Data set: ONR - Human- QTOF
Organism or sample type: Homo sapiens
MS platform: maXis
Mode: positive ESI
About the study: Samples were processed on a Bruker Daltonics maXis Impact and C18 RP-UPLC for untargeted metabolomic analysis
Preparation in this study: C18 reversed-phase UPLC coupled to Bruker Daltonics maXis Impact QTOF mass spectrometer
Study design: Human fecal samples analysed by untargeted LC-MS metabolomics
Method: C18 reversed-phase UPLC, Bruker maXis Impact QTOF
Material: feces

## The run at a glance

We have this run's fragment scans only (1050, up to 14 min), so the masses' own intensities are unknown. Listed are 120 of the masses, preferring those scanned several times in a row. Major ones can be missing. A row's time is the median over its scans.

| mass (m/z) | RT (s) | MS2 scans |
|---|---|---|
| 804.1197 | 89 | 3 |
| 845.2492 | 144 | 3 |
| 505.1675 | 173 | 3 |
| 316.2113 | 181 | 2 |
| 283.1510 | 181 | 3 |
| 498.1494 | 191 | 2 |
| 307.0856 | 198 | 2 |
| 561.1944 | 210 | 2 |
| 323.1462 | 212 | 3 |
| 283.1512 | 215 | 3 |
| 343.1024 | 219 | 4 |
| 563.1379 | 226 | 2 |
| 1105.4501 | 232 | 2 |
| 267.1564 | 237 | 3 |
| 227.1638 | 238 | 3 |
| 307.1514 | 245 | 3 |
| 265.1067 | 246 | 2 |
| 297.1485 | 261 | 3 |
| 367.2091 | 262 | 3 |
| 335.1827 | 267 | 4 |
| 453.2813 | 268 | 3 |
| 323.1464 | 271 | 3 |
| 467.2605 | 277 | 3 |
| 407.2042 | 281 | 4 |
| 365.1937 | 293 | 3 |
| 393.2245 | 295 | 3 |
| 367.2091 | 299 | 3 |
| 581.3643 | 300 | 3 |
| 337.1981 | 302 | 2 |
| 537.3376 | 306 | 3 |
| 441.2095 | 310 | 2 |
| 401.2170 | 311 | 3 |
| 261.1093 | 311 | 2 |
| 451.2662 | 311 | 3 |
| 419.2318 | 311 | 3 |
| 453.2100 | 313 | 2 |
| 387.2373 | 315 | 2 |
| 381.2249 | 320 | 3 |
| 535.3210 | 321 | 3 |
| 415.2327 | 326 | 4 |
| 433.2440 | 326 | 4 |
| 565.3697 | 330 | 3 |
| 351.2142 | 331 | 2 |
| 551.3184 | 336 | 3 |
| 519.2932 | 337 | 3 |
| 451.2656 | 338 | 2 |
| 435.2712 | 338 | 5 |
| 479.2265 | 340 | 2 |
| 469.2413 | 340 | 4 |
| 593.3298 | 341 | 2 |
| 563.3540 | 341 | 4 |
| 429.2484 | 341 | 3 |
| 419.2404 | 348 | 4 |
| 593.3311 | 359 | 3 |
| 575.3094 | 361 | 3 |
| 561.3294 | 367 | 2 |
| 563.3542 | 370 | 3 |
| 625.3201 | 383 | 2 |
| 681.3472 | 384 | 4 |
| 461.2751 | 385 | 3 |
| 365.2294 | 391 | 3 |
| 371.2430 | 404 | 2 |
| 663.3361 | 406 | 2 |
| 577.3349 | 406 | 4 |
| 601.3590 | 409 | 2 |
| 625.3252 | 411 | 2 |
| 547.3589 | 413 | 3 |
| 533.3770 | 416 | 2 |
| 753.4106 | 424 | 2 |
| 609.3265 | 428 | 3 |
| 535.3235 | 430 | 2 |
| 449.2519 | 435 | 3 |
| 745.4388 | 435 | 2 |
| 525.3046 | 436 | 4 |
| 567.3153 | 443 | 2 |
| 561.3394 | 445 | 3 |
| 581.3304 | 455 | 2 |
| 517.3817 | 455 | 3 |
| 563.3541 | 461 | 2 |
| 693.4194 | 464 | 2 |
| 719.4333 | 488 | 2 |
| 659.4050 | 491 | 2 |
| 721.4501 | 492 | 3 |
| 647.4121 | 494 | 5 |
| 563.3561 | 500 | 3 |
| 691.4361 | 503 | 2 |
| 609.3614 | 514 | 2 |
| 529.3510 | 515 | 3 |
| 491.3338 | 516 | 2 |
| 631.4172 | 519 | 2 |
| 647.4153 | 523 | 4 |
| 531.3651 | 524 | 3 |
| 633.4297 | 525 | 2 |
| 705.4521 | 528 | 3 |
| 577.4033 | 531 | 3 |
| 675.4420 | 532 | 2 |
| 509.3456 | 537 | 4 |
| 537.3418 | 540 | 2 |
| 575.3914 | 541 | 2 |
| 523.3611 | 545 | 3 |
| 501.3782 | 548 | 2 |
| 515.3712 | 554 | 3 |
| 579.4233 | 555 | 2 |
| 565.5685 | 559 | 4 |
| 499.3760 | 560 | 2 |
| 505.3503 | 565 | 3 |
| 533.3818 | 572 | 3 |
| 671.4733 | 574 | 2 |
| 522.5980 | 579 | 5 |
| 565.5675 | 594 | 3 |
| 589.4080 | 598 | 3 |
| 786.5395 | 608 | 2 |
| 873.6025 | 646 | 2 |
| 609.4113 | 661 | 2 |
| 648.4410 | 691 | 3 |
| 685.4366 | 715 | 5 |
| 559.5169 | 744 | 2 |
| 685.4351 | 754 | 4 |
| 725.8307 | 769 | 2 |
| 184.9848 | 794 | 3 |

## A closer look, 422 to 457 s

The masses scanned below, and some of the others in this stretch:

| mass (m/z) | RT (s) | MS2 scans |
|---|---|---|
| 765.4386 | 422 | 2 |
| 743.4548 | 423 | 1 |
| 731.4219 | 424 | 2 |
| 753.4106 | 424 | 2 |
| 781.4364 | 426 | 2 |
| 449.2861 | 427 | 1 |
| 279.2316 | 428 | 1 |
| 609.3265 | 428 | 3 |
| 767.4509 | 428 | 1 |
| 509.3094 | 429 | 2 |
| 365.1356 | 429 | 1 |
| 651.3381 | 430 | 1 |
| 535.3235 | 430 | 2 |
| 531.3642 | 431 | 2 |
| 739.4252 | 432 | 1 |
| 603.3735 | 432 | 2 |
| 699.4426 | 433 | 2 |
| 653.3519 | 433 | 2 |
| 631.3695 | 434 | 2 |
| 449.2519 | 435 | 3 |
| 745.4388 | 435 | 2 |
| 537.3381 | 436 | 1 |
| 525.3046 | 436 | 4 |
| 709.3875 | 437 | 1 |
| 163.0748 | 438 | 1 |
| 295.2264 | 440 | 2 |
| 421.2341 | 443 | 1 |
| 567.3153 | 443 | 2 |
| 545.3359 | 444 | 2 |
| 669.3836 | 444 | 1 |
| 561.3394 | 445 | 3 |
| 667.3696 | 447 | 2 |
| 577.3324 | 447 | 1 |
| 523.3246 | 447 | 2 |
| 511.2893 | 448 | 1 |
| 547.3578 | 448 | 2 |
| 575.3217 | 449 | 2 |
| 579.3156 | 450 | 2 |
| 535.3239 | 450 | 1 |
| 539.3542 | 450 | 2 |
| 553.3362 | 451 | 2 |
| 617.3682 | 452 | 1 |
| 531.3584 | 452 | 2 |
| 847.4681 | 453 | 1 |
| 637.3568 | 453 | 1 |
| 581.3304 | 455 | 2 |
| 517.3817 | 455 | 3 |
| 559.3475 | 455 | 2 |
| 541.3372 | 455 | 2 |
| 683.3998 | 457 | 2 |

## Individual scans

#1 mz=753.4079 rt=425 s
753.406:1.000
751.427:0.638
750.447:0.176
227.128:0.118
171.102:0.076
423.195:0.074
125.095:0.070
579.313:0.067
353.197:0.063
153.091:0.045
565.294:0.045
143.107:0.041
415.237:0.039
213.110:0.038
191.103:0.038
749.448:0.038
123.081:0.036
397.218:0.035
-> By mass alone: 143.107 C8H15O2+, 123.081 C8H11O+.

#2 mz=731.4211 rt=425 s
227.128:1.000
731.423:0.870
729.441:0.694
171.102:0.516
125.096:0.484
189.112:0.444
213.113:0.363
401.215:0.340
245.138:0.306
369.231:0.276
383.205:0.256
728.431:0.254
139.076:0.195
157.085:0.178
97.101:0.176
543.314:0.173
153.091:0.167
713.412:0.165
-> Tentative composition C37H63O14+.
Peak formulas, by exact mass: m/z 731.423 precursor; m/z 713.412 C37H61O13+ loss of H2O; m/z 543.314 C28H47O10+; m/z 401.215 C20H33O8+; m/z 383.205 C20H31O7+; m/z 245.138 C12H21O5+; m/z 227.128 C12H19O4+; m/z 213.113 C11H17O4+; m/z 189.112 C9H17O4+; m/z 171.102 C9H15O3+; m/z 157.085 C8H13O3+; m/z 153.091 C9H13O2+; m/z 139.076 C8H11O2+; m/z 97.101 C7H13+

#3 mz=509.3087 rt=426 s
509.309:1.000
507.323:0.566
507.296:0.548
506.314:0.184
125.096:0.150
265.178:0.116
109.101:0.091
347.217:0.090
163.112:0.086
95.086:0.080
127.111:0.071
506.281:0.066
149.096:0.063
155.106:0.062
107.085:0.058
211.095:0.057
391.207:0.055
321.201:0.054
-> Tentative composition C26H46NaO8+. This scan alone may not settle the call.

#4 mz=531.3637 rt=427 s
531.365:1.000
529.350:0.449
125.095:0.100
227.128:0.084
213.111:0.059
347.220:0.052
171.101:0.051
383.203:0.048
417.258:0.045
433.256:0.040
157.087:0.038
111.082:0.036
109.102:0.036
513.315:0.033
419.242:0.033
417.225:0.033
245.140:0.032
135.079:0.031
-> By mass alone: 111.082 C7H11O+, 109.102 C8H13+. Formula candidates: C27H51N2O8+ 0.24.

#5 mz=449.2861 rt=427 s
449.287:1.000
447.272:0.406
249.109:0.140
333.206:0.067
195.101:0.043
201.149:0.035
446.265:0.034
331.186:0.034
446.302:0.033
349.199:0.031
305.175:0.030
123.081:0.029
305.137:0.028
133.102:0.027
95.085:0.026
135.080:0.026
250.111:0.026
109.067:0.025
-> By mass alone: 133.102 C10H13+, 95.085 C7H11+.

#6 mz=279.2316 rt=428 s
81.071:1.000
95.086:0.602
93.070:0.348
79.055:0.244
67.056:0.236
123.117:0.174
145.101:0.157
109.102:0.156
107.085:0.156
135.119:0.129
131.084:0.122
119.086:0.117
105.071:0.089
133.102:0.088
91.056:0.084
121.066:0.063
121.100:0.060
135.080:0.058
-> Probably FA 18:3, C18H30O2, as [M+H]+.
Peak formulas, by exact mass: m/z 145.101 C11H13+; m/z 135.080 C9H11O+; m/z 133.102 C10H13+; m/z 131.084 C10H11+; m/z 123.117 C9H15+; m/z 121.100 C9H13+; m/z 119.086 C9H11+; m/z 109.102 C8H13+; m/z 107.085 C8H11+; m/z 95.086 C7H11+; m/z 93.070 C7H9+; m/z 81.071 C6H9+; m/z 79.055 C6H7+

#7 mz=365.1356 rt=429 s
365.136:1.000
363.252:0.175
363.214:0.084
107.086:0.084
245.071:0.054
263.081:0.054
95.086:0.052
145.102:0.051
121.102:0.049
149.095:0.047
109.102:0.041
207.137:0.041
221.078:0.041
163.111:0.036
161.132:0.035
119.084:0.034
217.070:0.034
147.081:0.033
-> By mass alone: 161.132 C12H17+, 145.102 C11H13+, 109.102 C8H13+, 107.086 C8H11+, 95.086 C7H11+.

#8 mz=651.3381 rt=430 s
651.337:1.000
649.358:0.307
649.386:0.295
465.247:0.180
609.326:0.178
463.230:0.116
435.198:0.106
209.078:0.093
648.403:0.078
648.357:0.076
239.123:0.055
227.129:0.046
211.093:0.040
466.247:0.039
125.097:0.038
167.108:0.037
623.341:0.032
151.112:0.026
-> Mass differences fit CO to 623.341, C2H2O to 609.326.

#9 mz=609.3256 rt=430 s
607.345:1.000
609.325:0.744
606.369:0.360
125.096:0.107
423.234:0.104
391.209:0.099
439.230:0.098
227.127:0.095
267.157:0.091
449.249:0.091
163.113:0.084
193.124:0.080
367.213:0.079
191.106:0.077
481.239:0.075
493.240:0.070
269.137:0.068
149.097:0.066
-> By mass alone: 163.113 C11H15O+.

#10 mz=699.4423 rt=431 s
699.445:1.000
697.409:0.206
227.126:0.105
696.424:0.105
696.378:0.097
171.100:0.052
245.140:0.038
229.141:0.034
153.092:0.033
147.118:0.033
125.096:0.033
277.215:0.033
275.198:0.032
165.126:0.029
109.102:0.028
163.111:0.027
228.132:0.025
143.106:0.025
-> By mass alone: 153.092 C9H13O2+, 147.118 C11H15+, 109.102 C8H13+.

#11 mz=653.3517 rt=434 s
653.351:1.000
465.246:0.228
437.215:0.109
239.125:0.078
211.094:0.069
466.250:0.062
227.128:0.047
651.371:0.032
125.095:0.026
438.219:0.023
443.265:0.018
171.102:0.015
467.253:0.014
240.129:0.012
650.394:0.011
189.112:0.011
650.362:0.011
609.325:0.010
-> Tentative composition C32H54NaO12+.
Peak formulas, by exact mass: m/z 653.351 precursor; m/z 443.265 C23H39O8+; m/z 239.125 C11H20NaO4+; m/z 227.128 C12H19O4+; m/z 211.094 C9H16NaO4+; m/z 189.112 C9H17O4+; m/z 171.102 C9H15O3+

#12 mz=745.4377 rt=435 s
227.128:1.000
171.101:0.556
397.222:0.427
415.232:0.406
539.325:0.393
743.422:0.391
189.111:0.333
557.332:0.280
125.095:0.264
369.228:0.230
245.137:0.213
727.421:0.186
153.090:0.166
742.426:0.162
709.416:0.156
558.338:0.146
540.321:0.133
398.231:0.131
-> Tentative composition C38H65O14+.
Peak formulas, by exact mass: m/z 727.421 C38H63O13+ loss of H2O; m/z 709.416 C38H61O12+ loss of 2 H2O; m/z 558.338 C29H50O10+•; m/z 557.332 C29H49O10+; m/z 539.325 C29H47O9+; m/z 415.232 C21H35O8+; m/z 398.231 C21H34O7+•; m/z 397.222 C21H33O7+; m/z 369.228 C20H33O6+; m/z 245.137 C12H21O5+; m/z 227.128 C12H19O4+; m/z 189.111 C9H17O4+; m/z 171.101 C9H15O3+; m/z 153.090 C9H13O2+

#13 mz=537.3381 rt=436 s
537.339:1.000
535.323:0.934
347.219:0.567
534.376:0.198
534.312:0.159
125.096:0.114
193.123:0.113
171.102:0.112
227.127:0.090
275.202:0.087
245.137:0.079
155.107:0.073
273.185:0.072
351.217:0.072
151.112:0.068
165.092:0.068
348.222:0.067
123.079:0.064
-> By mass alone: 155.107 C9H15O2+. Formula candidates: C27H54O6PS+ 0.12; C29H49N2O5S+ 0.09.

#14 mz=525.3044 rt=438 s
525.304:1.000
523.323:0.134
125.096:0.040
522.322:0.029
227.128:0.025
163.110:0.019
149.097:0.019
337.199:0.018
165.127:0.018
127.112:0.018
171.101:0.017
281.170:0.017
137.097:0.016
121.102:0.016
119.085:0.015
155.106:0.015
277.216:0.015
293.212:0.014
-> By mass alone: 149.097 C10H13O+, 137.097 C9H13O+, 127.112 C8H15O+, 121.102 C9H13+.

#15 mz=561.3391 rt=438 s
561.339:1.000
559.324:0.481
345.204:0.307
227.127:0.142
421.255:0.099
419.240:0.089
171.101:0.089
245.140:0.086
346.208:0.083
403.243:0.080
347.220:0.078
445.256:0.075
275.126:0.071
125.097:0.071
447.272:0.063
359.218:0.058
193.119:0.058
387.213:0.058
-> Formula candidates: C27H49N2O10+ 0.08.

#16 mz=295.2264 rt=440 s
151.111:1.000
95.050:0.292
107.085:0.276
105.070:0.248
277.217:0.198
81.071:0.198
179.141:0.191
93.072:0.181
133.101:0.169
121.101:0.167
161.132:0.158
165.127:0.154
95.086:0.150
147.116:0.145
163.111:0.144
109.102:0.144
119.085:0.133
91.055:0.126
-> A weak lead: FA 18:3;O, C18H30O3, [M+H]+.
Peak formulas, by exact mass: m/z 277.217 C18H29O2+ loss of H2O; m/z 165.127 C11H17O+; m/z 163.111 C11H15O+; m/z 161.132 C12H17+; m/z 151.111 C10H15O+; m/z 147.116 C11H15+; m/z 133.101 C10H13+; m/z 121.101 C9H13+; m/z 119.085 C9H11+; m/z 109.102 C8H13+; m/z 107.085 C8H11+; m/z 105.070 C8H9+; m/z 95.086 C7H11+; m/z 95.050 C6H7O+; m/z 91.055 C7H7+; m/z 81.071 C6H9+

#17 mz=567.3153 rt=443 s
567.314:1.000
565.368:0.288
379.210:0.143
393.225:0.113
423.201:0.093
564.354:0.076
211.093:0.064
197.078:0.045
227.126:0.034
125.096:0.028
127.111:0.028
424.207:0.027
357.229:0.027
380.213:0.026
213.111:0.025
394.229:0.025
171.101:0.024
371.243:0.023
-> Tentative composition C28H48NaO10+.
Peak formulas, by exact mass: m/z 567.314 precursor; m/z 423.201 C20H32NaO8+; m/z 371.243 C20H35O6+; m/z 357.229 C19H33O6+; m/z 211.093 C9H16NaO4+; m/z 197.078 C8H14NaO4+; m/z 171.101 C9H15O3+; m/z 127.111 C8H15O+

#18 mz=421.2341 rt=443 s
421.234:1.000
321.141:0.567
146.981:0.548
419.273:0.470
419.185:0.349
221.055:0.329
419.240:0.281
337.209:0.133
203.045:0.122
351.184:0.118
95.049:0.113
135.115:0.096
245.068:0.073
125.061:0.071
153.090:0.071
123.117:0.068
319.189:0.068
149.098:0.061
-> [M+Na]+ of C18H39O7P; best candidate, uncertain: Tri(butoxyethyl)phosphate, CCCCOCCOP(=O)(OCCOCCCC)OCCOCCCC. Likely class: Organic phosphoric acids and derivatives.
Possible structures for C18H39O7P [M+Na]+ (probability): Tri(butoxyethyl)phosphate, CCCCOCCOP(=O)(OCCOCCCC)OCCOCCCC: 0.62; other: 0.38
Peak formulas, by exact mass: m/z 421.234 precursor; m/z 321.141 C12H27NaO6P+; m/z 203.045 C6H13NaO4P+; m/z 153.090 C9H13O2+; m/z 146.981 C2H5NaO4P+; m/z 123.117 C9H15+; m/z 95.049 C6H7O+

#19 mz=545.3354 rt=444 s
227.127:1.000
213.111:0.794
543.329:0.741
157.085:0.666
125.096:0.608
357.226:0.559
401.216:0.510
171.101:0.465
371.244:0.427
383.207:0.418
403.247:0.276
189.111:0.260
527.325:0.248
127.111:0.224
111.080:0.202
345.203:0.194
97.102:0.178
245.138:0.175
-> Mass differences fit H2O to 527.325. By mass alone: 97.102 C7H13+.

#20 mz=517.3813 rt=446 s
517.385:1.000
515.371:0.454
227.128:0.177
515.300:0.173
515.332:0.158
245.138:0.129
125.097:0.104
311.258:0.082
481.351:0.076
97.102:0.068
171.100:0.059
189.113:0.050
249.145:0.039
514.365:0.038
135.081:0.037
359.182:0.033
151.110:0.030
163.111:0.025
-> By mass alone: 135.081 C9H11O+, 97.102 C7H13+.

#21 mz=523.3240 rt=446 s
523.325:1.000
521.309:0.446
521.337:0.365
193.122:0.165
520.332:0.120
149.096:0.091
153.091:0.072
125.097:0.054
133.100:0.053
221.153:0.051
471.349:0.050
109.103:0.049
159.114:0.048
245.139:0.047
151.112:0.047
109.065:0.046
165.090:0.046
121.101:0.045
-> By mass alone: 121.101 C9H13+.

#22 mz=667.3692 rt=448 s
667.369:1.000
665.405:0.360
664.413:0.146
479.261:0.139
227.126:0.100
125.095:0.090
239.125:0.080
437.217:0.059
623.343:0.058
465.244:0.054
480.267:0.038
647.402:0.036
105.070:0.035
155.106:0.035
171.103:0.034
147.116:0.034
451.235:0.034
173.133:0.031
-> By mass alone: 173.133 C13H17+, 105.070 C8H9+.

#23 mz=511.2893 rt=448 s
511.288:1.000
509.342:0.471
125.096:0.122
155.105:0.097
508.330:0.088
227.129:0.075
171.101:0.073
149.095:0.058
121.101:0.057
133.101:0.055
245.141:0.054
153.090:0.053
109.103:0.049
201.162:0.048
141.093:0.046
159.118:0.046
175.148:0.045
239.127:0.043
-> By mass alone: 159.118 C12H15+, 133.101 C10H13+, 121.101 C9H13+.

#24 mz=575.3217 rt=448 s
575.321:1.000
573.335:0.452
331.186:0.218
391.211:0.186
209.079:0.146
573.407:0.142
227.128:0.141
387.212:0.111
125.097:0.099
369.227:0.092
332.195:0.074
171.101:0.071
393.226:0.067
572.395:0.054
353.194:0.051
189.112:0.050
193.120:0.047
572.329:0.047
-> Not annotated.

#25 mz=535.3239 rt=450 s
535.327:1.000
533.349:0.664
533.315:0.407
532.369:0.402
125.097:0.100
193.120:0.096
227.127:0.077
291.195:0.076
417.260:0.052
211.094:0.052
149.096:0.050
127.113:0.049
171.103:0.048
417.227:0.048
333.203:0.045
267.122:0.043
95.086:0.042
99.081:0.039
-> Tentative composition C28H48NaO8+. Another ion of the same compound would help confirm this.

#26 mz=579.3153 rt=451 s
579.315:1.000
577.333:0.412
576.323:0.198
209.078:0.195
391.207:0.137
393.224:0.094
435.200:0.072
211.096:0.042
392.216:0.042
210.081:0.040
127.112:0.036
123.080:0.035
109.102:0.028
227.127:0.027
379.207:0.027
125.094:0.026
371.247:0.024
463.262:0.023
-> By mass alone: 127.112 C8H15O+, 109.102 C8H13+.

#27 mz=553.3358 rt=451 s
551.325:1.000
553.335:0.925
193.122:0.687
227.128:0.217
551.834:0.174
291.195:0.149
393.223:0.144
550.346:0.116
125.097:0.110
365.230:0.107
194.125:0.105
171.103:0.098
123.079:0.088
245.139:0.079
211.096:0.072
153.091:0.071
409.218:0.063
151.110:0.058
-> Tentative composition C28H50NaO9+.
Peak formulas, by exact mass: m/z 553.335 precursor; m/z 409.218 C20H34NaO7+; m/z 393.223 C20H34NaO6+; m/z 245.139 C12H21O5+; m/z 227.128 C12H19O4+; m/z 211.096 C11H15O4+; m/z 193.122 C12H17O2+; m/z 171.103 C9H15O3+; m/z 153.091 C9H13O2+; m/z 151.110 C8H16NaO+; m/z 123.079 C8H11O+

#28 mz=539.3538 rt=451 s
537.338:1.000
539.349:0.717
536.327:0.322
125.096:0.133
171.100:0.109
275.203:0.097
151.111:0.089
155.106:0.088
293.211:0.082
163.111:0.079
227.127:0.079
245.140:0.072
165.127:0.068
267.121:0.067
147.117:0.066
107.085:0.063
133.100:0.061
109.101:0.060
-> By mass alone: 147.117 C11H15+, 109.101 C8H13+, 107.085 C8H11+. Formula candidates: C25H51N2O10+ 0.17.

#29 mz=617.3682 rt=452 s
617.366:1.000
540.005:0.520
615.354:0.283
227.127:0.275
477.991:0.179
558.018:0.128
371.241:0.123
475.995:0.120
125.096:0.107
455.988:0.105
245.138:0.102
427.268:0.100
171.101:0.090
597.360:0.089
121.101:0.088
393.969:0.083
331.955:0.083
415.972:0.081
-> Mass differences fit HF to 597.360. By mass alone: 121.101 C9H13+.

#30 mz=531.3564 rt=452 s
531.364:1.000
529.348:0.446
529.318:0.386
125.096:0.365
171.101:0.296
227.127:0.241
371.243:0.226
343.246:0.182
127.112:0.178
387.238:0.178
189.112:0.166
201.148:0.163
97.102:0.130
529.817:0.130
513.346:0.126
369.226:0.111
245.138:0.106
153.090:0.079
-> Mass differences fit H2O to 513.346. By mass alone: 97.102 C7H13+.

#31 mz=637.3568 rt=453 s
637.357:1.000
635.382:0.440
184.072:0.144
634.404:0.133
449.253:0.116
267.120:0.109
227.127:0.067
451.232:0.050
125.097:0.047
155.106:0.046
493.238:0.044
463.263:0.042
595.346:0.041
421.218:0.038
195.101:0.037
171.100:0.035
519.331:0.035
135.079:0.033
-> No confident match or formula.

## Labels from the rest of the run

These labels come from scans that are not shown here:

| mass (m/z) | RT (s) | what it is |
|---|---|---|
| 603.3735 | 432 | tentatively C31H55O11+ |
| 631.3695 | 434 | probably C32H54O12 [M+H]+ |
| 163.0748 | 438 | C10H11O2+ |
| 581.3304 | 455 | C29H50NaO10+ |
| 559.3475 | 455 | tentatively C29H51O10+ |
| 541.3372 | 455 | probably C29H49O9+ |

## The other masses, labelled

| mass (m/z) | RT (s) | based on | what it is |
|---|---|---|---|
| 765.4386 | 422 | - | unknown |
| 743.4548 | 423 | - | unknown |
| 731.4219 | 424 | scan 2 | tentatively C37H63O14+ |
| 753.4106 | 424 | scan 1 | unknown |
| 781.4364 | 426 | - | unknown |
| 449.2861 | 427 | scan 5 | unknown |
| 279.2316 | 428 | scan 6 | likely FA 18:3, C18H30O2 [M+H]+ |
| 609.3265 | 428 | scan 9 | unknown |
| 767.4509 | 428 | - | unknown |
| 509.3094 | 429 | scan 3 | tentatively C26H46NaO8+ |
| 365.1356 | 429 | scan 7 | unknown |
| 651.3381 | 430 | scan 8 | unknown |
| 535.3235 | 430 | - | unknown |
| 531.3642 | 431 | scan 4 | unknown |
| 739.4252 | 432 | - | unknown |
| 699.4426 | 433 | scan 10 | unknown |
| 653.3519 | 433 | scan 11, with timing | probably [M+Na]+ of the molecule that gives 631.3695 (C32H54O12) |
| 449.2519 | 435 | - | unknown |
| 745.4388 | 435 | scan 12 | tentatively C38H65O14+ |
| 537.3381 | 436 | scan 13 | unknown |
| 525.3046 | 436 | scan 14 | unknown |
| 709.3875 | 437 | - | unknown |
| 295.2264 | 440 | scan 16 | tentatively FA 18:3;O, C18H30O3 [M+H]+ |
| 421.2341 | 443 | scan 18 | tentatively Tri(butoxyethyl)phosphate, C18H39O7P [M+Na]+, usually a lab contaminant |
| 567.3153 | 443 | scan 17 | tentatively C28H48NaO10+ |
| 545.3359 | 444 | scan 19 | unknown |
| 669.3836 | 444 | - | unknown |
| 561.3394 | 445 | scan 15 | unknown |
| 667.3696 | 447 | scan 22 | unknown |
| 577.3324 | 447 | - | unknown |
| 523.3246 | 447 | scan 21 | unknown |
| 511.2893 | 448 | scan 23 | unknown |
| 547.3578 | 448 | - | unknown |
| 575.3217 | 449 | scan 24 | unknown |
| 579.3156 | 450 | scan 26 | unknown |
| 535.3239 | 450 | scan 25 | tentatively C28H48NaO8+ |
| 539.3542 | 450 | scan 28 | unknown |
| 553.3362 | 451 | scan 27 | tentatively C28H50NaO9+ |
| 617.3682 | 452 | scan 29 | unknown |
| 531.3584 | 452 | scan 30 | unknown |
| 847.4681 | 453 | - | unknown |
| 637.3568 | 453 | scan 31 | unknown |
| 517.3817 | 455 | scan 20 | unknown |
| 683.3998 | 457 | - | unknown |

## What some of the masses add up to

- At 434 s, 2 masses probably come from one molecule, C32H54O12: 631.3695 [M+H]+ and 653.3519 [M+Na]+.